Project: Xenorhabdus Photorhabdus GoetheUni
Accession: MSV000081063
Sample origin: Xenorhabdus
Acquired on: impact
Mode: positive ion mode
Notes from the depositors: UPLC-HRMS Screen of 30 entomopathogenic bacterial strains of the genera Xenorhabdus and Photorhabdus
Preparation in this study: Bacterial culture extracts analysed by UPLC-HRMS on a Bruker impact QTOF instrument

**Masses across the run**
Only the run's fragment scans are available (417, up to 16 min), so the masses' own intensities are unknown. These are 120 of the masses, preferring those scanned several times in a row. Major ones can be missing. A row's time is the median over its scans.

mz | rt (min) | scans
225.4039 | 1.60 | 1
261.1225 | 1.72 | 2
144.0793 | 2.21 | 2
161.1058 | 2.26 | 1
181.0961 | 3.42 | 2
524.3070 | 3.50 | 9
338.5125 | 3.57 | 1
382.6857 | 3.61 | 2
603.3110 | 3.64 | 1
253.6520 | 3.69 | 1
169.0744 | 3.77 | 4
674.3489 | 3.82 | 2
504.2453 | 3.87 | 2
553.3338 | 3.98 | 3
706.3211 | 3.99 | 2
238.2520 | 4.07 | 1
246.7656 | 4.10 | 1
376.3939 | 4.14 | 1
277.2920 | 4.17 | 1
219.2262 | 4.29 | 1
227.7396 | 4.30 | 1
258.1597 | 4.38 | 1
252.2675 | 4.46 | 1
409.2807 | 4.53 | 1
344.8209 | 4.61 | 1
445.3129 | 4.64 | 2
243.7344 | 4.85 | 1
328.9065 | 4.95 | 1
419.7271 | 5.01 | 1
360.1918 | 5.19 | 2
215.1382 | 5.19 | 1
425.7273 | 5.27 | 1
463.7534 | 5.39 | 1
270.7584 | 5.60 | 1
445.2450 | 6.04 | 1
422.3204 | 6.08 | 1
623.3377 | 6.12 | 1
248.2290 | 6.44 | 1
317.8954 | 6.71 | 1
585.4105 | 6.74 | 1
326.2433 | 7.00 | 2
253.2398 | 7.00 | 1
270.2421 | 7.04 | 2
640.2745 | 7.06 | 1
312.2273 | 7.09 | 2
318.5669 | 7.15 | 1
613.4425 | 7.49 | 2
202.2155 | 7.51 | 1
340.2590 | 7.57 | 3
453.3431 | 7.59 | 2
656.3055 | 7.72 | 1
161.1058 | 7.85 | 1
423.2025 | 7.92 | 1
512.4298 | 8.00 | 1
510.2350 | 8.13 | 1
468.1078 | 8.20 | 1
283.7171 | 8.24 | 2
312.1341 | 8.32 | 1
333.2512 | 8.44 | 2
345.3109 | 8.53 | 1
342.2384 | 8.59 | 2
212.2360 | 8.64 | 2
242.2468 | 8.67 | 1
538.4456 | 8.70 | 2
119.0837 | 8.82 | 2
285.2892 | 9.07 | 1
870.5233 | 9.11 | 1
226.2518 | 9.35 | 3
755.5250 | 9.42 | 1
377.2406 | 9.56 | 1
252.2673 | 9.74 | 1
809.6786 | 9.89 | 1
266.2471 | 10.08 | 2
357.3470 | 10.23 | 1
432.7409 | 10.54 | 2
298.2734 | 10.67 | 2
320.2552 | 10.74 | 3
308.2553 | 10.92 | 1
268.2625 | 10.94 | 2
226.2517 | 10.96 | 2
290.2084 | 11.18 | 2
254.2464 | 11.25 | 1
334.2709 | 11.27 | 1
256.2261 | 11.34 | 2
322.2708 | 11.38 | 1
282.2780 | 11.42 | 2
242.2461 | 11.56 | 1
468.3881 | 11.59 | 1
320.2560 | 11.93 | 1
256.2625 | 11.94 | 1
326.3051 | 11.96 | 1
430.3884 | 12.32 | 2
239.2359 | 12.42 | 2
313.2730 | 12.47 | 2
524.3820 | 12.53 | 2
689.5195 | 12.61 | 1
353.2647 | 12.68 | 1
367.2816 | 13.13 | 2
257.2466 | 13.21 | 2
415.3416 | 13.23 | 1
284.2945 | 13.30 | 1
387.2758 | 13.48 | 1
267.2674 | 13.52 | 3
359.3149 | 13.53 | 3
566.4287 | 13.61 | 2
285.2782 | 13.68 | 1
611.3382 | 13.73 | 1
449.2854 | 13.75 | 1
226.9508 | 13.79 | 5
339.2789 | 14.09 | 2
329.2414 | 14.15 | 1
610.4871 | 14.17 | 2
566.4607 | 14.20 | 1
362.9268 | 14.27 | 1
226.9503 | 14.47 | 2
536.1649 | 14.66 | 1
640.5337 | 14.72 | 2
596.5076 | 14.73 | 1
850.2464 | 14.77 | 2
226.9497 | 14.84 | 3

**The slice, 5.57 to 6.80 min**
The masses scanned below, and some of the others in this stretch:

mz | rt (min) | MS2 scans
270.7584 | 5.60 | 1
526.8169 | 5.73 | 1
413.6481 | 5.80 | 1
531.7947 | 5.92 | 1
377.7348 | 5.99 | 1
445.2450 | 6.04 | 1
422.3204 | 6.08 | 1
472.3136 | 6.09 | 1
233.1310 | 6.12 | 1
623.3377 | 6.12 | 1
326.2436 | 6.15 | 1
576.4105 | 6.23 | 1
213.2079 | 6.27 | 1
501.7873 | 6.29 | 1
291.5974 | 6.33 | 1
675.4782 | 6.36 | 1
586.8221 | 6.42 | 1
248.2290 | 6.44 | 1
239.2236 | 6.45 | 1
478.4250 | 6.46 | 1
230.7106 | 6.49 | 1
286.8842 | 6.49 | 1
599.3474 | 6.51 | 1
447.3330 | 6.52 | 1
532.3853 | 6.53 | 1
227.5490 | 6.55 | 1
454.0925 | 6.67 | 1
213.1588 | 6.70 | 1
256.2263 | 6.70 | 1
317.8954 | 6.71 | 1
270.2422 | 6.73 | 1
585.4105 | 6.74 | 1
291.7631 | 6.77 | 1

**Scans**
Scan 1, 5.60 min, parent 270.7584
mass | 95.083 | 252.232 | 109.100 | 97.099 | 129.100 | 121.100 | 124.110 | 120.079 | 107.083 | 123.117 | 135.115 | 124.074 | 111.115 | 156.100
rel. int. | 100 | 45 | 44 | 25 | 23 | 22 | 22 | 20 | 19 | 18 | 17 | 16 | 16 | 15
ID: Formula: undetermined. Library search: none.

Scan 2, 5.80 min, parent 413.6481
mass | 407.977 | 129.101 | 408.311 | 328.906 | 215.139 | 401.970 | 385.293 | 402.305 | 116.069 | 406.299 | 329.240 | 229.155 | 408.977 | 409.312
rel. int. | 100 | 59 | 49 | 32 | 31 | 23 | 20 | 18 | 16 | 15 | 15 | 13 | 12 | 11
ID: Low-mass fragments fit 116.069 C5H10NO2+. Formula: undetermined. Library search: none.

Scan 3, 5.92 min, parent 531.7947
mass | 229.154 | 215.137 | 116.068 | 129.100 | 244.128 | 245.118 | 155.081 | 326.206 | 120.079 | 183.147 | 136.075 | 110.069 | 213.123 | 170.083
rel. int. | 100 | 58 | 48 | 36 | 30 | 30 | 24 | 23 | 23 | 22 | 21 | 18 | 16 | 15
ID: Low-mass fragments fit 116.068 C5H10NO2+. Formula: undetermined. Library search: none.

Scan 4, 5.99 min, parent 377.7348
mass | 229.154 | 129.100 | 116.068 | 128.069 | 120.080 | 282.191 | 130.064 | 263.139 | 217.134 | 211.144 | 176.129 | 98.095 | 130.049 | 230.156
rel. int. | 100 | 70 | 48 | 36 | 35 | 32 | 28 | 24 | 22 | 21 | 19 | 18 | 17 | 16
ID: Low-mass fragments fit 116.068 C5H10NO2+, 98.095 C6H12N+. Formula: undetermined. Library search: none.

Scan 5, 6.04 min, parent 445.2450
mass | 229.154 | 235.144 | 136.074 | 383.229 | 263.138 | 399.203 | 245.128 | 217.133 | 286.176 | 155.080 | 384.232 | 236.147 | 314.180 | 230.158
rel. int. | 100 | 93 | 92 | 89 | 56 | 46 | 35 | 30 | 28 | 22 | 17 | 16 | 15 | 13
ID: Neutral losses: C2H6O to 399.203. Formula: undetermined. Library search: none.

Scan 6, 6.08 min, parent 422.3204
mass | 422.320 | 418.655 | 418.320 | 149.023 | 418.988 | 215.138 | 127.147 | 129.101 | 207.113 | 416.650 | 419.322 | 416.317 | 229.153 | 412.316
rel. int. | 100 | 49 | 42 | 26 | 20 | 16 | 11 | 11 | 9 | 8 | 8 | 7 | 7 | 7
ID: Low-mass fragments fit 127.147 C9H19+. Formula: undetermined. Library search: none.

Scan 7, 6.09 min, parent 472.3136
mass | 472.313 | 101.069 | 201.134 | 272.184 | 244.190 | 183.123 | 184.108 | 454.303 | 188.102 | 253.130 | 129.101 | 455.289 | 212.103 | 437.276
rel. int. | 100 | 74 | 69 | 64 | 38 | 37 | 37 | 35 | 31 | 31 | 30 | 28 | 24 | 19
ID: Neutral losses: NH3 to 455.289, H2O to 454.303, H2O + NH3 to 437.276. Formula candidates: C27H42N3O4+, score 0.67; C25H43N3NaO4+, score 0.10. If right, neutral C27H41N3O4, [M+H]+. Under C27H42N3O4+: assigned product ions: 455.289 C27H39N2O4+, 454.303 C27H40N3O3+, 437.276 C27H37N2O3+, 272.184 C14H26NO4+, 253.130 C16H17N2O+, 244.190 C13H26NO3+, 188.102 C7H14N3O3+, 129.101 C6H13N2O+, 101.069 C4H9N2O+. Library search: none.

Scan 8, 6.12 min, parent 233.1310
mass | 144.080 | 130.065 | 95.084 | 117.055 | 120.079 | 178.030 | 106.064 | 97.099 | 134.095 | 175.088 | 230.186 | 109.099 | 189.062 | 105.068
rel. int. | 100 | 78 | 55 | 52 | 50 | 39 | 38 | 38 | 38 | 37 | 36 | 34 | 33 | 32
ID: Low-mass fragments fit 97.099 C7H13+. Formula: undetermined. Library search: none.

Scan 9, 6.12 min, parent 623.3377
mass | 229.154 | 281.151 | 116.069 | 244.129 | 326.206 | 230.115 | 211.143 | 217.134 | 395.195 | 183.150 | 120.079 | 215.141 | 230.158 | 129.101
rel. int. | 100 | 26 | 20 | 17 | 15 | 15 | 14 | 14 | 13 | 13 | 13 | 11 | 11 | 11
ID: Likely formula C29H46N6O9 ([M+H]+, ion C29H47N6O9+). This scan alone may not settle the call. Confidence 0.74.
Fragment ions: 395.195 C16H31N2O9+; 230.115 C14H16NO2+; 215.141 C15H19O+; 211.143 C11H19N2O2+; 129.101 C6H13N2O+; 120.079 C8H10N+; 116.069 C5H10NO2+

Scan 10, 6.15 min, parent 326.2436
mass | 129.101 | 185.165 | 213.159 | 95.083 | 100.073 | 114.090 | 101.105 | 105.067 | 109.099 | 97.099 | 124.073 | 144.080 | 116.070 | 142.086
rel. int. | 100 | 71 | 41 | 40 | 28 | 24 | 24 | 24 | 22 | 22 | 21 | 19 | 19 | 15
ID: Low-mass fragments fit 116.070 C5H10NO2+, 101.105 C5H13N2+, 97.099 C7H13+. Formula candidates: C17H32N3O3+, score 0.21. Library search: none.

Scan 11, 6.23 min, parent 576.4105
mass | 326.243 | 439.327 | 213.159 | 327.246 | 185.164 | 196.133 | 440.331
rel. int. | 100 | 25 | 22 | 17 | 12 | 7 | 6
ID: Likely formula C31H53N5O5 ([M+H]+, ion C31H54N5O5+). Confidence 0.79. Class: Carboxylic acids and derivatives.
Chance of each structure for C31H53N5O5 [M+H]+: CNC(C(=O)NC(C(=O)N(C)C(C(=O)N(C)C(C(=O)NCCc1ccc(O)cc1)C(C)C)C(C)C)C(C)C)C(C)C (22%); CNC(C(=O)NC(C(=O)N(C)C(C(=O)N(C)C(C(=O)NCCc1ccccc1O)C(C)C)C(C)C)C(C)C)C(C)C (in silico) (6%); none of these (72%)
Fragment ions: 196.133 C11H18NO2+; 185.164 C10H21N2O+

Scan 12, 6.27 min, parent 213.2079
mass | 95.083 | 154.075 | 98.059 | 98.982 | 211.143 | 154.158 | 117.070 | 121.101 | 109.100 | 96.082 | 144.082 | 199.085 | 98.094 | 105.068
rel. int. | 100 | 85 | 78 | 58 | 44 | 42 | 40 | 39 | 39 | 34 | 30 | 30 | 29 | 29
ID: Low-mass fragments fit 154.158 C10H20N+. Formula: undetermined. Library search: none.

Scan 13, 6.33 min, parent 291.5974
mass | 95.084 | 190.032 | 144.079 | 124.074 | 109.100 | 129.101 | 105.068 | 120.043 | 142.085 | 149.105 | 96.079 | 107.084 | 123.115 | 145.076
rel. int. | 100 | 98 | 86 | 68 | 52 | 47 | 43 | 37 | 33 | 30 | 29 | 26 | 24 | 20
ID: Formula: undetermined. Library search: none.

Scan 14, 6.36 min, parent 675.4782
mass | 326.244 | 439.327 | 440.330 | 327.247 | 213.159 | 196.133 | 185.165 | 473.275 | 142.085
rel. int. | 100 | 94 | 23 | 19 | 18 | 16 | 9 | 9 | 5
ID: Ion formula probably C36H63N6O6+. Confidence 0.58.
Fragment ions: 473.275 C25H37N4O5+; 196.133 C11H18NO2+; 185.165 C10H21N2O+; 142.085 C7H12NO2+

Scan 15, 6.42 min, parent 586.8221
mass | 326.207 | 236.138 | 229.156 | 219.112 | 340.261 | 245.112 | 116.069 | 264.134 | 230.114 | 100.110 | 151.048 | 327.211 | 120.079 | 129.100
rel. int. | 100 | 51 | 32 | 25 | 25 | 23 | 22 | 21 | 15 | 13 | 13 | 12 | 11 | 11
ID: Low-mass fragments fit 116.069 C5H10NO2+, 100.110 C6H14N+. Formula: undetermined. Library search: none.

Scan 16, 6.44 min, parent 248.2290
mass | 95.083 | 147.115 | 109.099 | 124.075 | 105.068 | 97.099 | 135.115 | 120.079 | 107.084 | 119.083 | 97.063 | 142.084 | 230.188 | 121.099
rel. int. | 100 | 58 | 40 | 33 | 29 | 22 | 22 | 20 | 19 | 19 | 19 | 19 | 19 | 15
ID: Formula: undetermined. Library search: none.

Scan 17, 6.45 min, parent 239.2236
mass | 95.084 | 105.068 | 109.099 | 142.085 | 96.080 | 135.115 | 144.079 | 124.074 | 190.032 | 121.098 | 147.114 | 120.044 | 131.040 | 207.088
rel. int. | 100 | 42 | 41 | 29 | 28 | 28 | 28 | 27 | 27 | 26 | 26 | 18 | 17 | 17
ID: Formula: undetermined. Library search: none.

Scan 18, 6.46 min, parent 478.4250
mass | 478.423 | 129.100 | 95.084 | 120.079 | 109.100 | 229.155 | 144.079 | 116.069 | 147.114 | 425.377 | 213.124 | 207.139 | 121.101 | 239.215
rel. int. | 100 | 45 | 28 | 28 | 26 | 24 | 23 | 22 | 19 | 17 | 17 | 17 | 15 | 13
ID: Low-mass fragments fit 121.101 C9H13+, 116.069 C5H10NO2+. Formula: undetermined. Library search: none.

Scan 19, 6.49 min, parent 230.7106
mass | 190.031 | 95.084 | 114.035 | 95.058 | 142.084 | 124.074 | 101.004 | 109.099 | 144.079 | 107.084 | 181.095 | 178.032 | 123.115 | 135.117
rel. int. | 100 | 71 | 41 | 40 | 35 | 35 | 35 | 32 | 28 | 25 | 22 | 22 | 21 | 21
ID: Formula: undetermined. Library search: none.

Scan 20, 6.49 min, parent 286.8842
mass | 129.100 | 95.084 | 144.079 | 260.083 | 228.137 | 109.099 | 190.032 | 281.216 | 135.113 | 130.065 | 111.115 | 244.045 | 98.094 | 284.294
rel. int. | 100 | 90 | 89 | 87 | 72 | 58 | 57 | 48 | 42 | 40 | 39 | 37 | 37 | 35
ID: Formula: undetermined. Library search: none.

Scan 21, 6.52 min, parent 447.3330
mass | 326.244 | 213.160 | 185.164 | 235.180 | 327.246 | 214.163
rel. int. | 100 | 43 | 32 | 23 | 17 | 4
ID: Likely formula C25H42N4O3 ([M+H]+, ion C25H43N4O3+). Confidence 0.89.
Chance of each structure for C25H42N4O3 [M+H]+: CNC(C(=O)NC(C(=O)N(C)C(C(=O)NCCc1ccccc1)C(C)C)C(C)C)C(C)C (45%); CC(C)C(N)C(=O)N(C)C(C(=O)N(C)C(C(=O)NCCc1ccccc1)C(C)C)C(C)C (in silico) (5%); none of these (50%)
Fragment ions: 235.180 C14H23N2O+; 185.164 C10H21N2O+

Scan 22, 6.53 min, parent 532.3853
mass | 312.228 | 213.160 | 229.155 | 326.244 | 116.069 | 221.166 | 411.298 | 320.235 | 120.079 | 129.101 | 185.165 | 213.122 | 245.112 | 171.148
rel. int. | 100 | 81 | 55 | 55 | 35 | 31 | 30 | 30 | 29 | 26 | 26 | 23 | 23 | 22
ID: Low-mass fragments fit 116.069 C5H10NO2+. Formula: undetermined. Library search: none.

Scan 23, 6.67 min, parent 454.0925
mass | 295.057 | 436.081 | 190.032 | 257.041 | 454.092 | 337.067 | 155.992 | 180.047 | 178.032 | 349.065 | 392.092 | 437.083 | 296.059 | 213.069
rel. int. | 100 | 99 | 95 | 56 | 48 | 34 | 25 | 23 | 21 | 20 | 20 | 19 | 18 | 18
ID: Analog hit: Photoxenobactin D | CC1(C(N)=O)CSC(CC(O)C2CSC(C3CSC(c4ccccc4O)=N3)N2)=N1 | [M+H]+ | delta +0.9840 | +O -HN. Ion C19H24N3O4S3+, neutral C19H23N3O4S3. Likely change: NH replaced by O (such as amide to acid). The link is tentative.
Fragment ions: 454.092 precursor; 436.081 C19H22N3O3S3+ (loss of H2O); 155.992 C6H6NS2+

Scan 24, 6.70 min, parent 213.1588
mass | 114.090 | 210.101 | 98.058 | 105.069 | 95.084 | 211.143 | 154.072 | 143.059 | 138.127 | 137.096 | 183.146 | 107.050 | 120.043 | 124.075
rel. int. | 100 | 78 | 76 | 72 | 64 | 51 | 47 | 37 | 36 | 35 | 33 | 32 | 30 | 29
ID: Ion formula probably C11H21N2O2+. May be an in-source fragment.

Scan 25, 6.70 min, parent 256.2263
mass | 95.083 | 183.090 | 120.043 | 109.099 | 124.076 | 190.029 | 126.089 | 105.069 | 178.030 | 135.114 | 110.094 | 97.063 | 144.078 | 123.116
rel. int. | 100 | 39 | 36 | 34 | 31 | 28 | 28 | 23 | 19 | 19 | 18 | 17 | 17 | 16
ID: Ion formula probably C15H30NO2+. Confidence 0.87.
Fragment ions: 135.114 C10H15+; 126.089 C7H12NO+ (loss of C8H18O); 124.076 C7H10NO+; 123.116 C9H15+ (loss of C6H15NO2); 110.094 C7H12N+ (loss of C8H18O2); 109.099 C8H13+ (loss of C7H17NO2); 105.069 C8H9+; 97.063 C6H9O+ (loss of C9H21NO); 95.083 C7H11+ (loss of C8H19NO2)

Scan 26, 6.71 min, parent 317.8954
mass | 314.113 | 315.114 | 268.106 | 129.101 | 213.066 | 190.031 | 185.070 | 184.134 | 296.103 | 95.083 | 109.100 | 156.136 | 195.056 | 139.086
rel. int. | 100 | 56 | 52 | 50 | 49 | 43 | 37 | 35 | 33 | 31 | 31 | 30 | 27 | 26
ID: Formula: undetermined. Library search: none.

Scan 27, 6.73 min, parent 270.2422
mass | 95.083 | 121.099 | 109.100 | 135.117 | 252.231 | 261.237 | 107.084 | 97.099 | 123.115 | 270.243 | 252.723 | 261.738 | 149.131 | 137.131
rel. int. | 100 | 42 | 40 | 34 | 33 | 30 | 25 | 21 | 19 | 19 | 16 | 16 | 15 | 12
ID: Ion formula C16H32NO2+; adduct and structure open. Confidence 1.00.
Fragment ions: 270.243 precursor; 252.231 C16H30NO+ (loss of H2O); 137.131 C10H17+ (loss of C6H15NO2); 135.117 C10H15+; 123.115 C9H15+ (loss of C7H17NO2); 121.099 C9H13+; 109.100 C8H13+ (loss of C8H19NO2); 107.084 C8H11+; 97.099 C7H13+ (loss of C9H19NO2); 95.083 C7H11+ (loss of C9H21NO2)

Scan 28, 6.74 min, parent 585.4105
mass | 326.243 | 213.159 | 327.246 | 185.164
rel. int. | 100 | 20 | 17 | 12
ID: [M+H]+ of C32H52N6O4; a weak lead is CNC(C(=O)NC(C(=O)N(C)C(C(=O)NC(C(=O)NCCc1c[nH]c2ccccc12)C(C)C)C(C)C)C(C)C)C(C)C or something close to it. Confidence 0.57. Class: Carboxylic acids and derivatives.
Fragment ions: 185.164 C10H21N2O+

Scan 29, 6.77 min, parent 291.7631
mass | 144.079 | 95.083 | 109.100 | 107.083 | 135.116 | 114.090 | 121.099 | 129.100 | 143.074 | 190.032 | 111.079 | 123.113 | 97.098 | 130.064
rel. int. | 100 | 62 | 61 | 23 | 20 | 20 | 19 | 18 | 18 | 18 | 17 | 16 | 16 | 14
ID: Formula: undetermined. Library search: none.

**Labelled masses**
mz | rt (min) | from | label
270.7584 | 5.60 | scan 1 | no label
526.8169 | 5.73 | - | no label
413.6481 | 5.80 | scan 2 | no label
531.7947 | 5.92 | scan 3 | no label
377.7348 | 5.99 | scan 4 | no label
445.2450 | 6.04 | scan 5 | no label
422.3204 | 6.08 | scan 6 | no label
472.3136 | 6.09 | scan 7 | no label
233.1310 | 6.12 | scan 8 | no label
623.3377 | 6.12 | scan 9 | probably C29H46N6O9 [M+H]+
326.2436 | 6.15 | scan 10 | no label
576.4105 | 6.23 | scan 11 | probably C31H53N5O5 [M+H]+
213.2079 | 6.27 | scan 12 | no label
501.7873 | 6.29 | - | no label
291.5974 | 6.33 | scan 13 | no label
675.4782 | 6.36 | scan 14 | tentatively C36H63N6O6+
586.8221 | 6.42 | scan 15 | no label
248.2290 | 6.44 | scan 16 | no label
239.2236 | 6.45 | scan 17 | no label
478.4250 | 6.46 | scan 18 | no label
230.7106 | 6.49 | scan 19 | no label
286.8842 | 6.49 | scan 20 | no label
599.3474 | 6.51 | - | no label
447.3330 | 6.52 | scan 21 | probably C25H42N4O3 [M+H]+
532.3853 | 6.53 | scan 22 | no label
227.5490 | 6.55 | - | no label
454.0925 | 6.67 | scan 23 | probably C19H23N3O4S3 [M+H]+
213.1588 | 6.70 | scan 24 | tentatively C11H21N2O2+
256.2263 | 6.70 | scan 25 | tentatively C15H30NO2+
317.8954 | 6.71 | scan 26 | no label
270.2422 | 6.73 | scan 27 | C16H32NO2+
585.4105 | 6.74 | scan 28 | tentatively CNC(C(=O)NC(C(=O)N(C)C(C(=O)NC(C(=O)NCCc1c[nH]c2ccccc12)C(C)C)C(C)C)C(C)C)C(C)C or an isomer, C32H52N6O4 [M+H]+
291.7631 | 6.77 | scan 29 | no label